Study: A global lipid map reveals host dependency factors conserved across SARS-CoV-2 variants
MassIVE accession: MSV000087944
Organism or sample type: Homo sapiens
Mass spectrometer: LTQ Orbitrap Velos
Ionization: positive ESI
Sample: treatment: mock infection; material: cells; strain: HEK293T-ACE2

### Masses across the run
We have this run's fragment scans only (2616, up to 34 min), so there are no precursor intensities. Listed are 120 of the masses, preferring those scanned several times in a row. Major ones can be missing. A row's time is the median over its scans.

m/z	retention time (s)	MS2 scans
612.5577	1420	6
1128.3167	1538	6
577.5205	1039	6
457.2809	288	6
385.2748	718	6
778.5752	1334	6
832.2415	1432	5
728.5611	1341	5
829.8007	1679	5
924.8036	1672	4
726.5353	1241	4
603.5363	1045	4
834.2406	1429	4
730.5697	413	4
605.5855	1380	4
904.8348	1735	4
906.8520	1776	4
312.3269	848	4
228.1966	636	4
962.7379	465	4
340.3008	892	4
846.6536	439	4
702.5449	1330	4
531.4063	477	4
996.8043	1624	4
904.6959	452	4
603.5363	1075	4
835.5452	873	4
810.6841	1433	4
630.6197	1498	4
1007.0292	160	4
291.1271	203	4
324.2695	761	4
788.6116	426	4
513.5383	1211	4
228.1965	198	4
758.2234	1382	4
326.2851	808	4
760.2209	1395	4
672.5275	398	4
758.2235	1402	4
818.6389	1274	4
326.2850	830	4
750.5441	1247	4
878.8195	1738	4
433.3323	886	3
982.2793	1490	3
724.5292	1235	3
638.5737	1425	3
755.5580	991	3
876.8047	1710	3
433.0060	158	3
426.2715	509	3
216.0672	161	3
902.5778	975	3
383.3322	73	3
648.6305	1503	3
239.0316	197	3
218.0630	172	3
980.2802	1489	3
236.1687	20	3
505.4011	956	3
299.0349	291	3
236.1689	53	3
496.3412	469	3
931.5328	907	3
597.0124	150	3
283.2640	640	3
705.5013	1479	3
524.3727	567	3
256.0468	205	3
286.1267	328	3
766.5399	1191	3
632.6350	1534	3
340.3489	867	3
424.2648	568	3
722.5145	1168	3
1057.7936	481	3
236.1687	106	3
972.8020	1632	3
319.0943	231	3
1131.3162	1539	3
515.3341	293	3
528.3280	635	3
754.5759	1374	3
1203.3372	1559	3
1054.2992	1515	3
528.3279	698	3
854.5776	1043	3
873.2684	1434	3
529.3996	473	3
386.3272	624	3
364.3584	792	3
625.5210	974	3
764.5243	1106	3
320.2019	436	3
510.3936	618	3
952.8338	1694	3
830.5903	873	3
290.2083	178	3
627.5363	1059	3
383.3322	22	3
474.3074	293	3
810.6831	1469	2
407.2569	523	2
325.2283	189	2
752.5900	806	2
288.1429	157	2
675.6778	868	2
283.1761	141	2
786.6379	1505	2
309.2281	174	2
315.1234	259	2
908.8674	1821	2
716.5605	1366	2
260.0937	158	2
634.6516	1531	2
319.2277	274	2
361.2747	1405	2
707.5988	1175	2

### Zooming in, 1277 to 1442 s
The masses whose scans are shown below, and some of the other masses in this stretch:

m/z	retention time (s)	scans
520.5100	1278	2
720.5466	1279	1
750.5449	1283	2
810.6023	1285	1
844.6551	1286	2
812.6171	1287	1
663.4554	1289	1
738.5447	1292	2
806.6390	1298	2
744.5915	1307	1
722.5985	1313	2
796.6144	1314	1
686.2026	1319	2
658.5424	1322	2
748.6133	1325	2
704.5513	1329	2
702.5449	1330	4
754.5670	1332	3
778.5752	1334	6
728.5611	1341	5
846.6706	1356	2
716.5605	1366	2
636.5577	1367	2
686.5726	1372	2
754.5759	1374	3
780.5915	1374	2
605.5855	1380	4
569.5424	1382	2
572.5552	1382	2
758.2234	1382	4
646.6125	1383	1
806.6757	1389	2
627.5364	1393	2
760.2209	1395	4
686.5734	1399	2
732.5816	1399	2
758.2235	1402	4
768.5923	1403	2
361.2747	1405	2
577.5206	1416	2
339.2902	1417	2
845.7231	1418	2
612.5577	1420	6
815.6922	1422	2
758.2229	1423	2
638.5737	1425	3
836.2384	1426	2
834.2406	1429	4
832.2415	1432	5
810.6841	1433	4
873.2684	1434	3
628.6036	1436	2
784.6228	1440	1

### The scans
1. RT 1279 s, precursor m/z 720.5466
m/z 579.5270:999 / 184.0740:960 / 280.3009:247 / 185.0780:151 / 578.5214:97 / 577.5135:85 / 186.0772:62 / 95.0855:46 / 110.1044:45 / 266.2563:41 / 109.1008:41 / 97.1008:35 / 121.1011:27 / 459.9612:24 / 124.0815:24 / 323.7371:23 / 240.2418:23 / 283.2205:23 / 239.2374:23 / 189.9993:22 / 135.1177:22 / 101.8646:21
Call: Best ion formula, uncertain: C39H77NO8P+. The selected precursor is its M+2 isotope peak.

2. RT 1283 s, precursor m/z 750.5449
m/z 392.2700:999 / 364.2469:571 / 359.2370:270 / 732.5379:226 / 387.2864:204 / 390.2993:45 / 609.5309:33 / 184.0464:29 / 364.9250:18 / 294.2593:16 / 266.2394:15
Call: Best ion formula, uncertain: C43H77NO7P+. Class: Glycerophospholipids.
Peak formulas, by exact mass:
- 732.5379: C43H75NO6P+ (H2O lost)

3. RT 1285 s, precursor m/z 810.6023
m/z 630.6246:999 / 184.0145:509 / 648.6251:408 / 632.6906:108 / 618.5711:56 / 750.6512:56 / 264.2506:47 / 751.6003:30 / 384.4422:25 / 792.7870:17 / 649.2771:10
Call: Ion C46H85NO8P+, likely [M+H]+ of C46H84NO8P; structure open. Class: Glycerophospholipids.

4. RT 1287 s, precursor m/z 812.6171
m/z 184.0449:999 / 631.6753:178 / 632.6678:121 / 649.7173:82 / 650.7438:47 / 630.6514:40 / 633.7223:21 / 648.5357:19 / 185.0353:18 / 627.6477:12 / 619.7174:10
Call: Best ion formula, uncertain: C46H87NO8P+.

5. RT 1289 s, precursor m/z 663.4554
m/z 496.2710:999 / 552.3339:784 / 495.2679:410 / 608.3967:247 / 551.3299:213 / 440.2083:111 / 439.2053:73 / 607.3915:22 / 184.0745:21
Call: Likely Tris(2,4-di-tert-butylphenyl)phosphate, CC(C)(C)c1ccc(OP(=O)(Oc2ccc(C(C)(C)C)cc2C(C)(C)C)Oc2ccc(C(C)(C)C)cc2C(C)(C)C)c(C(C)(C)C)c1 (C42H63O4P, [M+H]+).

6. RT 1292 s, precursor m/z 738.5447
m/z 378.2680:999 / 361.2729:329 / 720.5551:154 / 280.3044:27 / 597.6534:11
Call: Best ion formula, uncertain: C42H77NO7P+. Class: Glycerophospholipids.

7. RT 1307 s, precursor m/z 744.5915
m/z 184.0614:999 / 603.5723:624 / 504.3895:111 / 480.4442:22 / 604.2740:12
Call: Ion C42H83NO7P+, likely [M+H]+ of C42H82NO7P; structure open. Class: Glycerophospholipids.
Peak formulas, by exact mass:
- 184.0614: C8H10NO4+
- 603.5723: C40H75O3+

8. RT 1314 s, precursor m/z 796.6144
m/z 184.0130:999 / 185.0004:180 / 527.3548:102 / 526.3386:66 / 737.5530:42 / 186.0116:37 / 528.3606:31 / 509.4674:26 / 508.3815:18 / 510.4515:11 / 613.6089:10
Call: Best ion formula, uncertain: C44H86NNaO7P+. The selected precursor is its M+2 isotope peak.

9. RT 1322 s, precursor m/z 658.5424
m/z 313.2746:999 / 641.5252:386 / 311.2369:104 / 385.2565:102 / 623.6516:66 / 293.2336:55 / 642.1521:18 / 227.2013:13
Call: Best ion formula, uncertain: C41H72NO5+.
Peak formulas, by exact mass:
- 293.2336: C15H33O5+
- 311.2369: C22H31O+
- 313.2746: C19H37O3+

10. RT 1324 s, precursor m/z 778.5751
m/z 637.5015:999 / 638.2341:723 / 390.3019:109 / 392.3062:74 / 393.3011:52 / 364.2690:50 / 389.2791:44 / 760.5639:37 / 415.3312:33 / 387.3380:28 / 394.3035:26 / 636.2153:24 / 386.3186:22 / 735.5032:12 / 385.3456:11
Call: Best ion formula, uncertain: C45H81NO7P+. A better scan would help confirm this.

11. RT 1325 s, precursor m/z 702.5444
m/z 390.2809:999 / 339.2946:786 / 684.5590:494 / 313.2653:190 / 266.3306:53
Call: Best ion formula, uncertain: C39H77NO7P+. A better scan would help confirm this. Much of the strong signal is not assigned to this ion.

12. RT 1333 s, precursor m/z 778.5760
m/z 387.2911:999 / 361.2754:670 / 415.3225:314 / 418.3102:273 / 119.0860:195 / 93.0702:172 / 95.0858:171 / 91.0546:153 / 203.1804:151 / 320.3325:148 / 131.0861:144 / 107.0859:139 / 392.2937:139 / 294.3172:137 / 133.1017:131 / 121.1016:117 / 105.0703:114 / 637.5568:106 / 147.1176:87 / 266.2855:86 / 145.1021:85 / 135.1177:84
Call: A weak lead: PE O-40:6, C45H80NO7P, [M+H]+.
Peak formulas, by exact mass:
- 91.0546: C7H7+
- 93.0702: C7H9+
- 95.0858: C7H11+
- 105.0703: C8H9+
- 107.0859: C8H11+
- 119.0860: C9H11+
- 121.1016: C9H13+
- 131.0861: C10H11+
- 133.1017: C10H13+
- 135.1177: C10H15+
- 145.1021: C11H13+
- 147.1176: C11H15+
- 203.1804: C15H23+
- 266.2855: C18H36N+
- 294.3172: C20H40N+
- 320.3325: C22H42N+
- 361.2754: C23H37O3+
- 387.2911: C25H39O3+
- 392.2937: C20H43NO4P+
- 415.3225: C27H43O3+
- 637.5568: C43H73O3+

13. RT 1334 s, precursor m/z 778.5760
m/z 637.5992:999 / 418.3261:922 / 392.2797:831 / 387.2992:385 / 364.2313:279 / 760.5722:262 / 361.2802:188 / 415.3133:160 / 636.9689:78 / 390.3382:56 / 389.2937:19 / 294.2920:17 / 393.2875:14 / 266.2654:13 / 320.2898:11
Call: The ion is C45H81NO7P+. Class: Glycerophospholipids. A better scan would help confirm this.
Peak formulas, by exact mass:
- 390.3382: C25H44NO2+
- 392.2797: C23H38NO4+

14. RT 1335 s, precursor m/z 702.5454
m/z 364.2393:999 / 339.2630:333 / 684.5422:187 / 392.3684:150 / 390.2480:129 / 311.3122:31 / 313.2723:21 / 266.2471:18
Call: Best ion formula, uncertain: C39H77NO7P+. Class: Glycerophospholipids. A better scan would help confirm this.

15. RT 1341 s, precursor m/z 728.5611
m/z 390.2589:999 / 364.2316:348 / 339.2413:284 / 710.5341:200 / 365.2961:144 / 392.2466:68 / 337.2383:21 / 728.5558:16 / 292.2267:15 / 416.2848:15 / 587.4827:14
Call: Best ion formula, uncertain: C41H79NO7P+.

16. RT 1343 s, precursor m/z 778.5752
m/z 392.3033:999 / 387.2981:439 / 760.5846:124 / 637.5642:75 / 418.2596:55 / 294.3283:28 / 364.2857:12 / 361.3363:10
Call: Best ion formula, uncertain: C45H81NO7P+. A better scan would help confirm this.

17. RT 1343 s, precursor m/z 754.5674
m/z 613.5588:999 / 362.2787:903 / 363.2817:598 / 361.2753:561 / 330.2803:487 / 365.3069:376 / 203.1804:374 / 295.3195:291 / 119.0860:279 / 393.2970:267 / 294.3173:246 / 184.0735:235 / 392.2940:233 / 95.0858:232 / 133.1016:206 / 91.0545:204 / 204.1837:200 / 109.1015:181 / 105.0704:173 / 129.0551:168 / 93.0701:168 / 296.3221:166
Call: Small ions: 133.1016 C10H13+, 129.0551 C6H9O3+, 119.0860 C9H11+, 109.1015 C8H13+, 105.0704 C8H9+, 95.0858 C7H11+, 93.0701 C7H9+, 91.0545 C7H7+. Possible markers: 91.0545 (benzyl or tropylium). No formula scored well. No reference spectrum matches.

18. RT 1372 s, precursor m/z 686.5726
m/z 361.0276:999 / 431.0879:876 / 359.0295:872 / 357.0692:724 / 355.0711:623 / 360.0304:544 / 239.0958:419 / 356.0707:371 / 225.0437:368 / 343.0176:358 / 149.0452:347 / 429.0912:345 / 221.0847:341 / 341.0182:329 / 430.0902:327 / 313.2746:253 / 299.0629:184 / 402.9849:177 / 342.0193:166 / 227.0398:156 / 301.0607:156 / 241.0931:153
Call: The ion is C43H76NO5+.

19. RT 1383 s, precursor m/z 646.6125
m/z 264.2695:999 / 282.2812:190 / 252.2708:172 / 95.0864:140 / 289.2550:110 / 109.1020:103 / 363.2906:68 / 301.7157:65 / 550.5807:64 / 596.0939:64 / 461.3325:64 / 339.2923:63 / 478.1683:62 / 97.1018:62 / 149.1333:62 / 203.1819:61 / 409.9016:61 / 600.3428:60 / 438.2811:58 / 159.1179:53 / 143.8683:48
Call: Lipid: Cer 18:1;O2/24:2 (C42H79NO3, [M+H]+).
Peak formulas, by exact mass:
- 95.0864: C7H11+
- 97.1018: C7H13+
- 109.1020: C8H13+
- 149.1333: C11H17+
- 159.1179: C12H15+
- 264.2695: C18H34N+
- 282.2812: C18H36NO+
- 363.2906: C23H39O3+

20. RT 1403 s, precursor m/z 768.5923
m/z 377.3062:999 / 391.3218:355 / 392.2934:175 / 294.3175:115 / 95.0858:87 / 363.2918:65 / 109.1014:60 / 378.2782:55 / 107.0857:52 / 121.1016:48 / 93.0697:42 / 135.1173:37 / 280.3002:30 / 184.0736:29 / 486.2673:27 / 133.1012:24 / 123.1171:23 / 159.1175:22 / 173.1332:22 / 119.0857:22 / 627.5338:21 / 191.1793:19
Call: The ion is C44H83NO7P+.
Peak formulas, by exact mass:
- 93.0697: C7H9+
- 95.0858: C7H11+
- 107.0857: C8H11+
- 109.1014: C8H13+
- 121.1016: C9H13+
- 294.3175: C20H40N+
- 363.2918: C23H39O3+
- 377.3062: C24H41O3+
- 378.2782: C19H41NO4P+
- 391.3218: C25H43O3+
- 392.2934: C20H43NO4P+

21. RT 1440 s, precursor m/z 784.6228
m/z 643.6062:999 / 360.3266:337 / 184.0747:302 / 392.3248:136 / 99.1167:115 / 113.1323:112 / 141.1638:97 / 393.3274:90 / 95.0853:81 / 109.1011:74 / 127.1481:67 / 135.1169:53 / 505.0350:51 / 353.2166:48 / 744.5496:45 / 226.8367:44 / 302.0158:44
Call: The ion is C45H87NO7P+. Class: Glycerophospholipids.
Peak formulas, by exact mass:
- 95.0853: C7H11+
- 99.1167: C7H15+
- 109.1011: C8H13+
- 113.1323: C8H17+
- 127.1481: C9H19+
- 135.1169: C10H15+
- 141.1638: C10H21+
- 184.0747: C5H15NO4P+
- 360.3266: C24H42NO+
- 643.6062: C43H79O3+

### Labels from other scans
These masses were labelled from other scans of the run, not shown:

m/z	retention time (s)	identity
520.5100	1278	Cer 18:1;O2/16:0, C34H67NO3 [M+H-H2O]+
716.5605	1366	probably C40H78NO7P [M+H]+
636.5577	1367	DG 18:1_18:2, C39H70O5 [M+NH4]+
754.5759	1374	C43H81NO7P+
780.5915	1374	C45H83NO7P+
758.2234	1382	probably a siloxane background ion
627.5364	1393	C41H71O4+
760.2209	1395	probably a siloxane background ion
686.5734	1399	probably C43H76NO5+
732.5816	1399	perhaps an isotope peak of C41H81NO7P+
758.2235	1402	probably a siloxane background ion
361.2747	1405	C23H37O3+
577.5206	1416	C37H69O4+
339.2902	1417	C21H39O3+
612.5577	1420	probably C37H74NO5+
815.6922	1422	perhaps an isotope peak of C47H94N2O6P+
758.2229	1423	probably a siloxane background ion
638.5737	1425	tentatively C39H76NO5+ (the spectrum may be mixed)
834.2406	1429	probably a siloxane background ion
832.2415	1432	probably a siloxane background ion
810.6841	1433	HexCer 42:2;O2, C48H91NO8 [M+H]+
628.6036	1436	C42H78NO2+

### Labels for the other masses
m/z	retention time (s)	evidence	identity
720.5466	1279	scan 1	perhaps an isotope peak of C39H77NO8P+
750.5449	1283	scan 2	tentatively C43H77NO7P+
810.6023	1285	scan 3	probably C46H84NO8P [M+H]+
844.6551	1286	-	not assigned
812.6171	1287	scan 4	tentatively C46H87NO8P+
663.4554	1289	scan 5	likely Tris(2,4-di-tert-butylphenyl)phosphate, C42H63O4P [M+H]+, usually a lab contaminant
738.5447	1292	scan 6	tentatively C42H77NO7P+
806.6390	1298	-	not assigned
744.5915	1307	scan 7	probably C42H82NO7P [M+H]+
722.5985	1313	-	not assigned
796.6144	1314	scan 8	perhaps an isotope peak of C44H86NNaO7P+
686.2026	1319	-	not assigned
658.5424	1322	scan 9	tentatively C41H72NO5+
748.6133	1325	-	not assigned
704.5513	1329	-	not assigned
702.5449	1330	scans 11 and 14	tentatively C39H77NO7P+ (the spectrum may be mixed)
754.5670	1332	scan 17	not assigned
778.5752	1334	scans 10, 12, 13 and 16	tentatively PE O-40:6, C45H80NO7P [M+H]+
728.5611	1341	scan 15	tentatively C41H79NO7P+
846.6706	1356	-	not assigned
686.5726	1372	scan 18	probably C43H76NO5+
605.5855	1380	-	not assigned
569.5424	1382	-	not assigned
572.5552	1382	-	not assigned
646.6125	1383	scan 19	Cer 18:1;O2/24:2, C42H79NO3 [M+H]+
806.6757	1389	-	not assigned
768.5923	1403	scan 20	C44H83NO7P+
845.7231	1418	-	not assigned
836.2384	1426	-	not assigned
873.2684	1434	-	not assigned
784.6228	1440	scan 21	C45H87NO7P+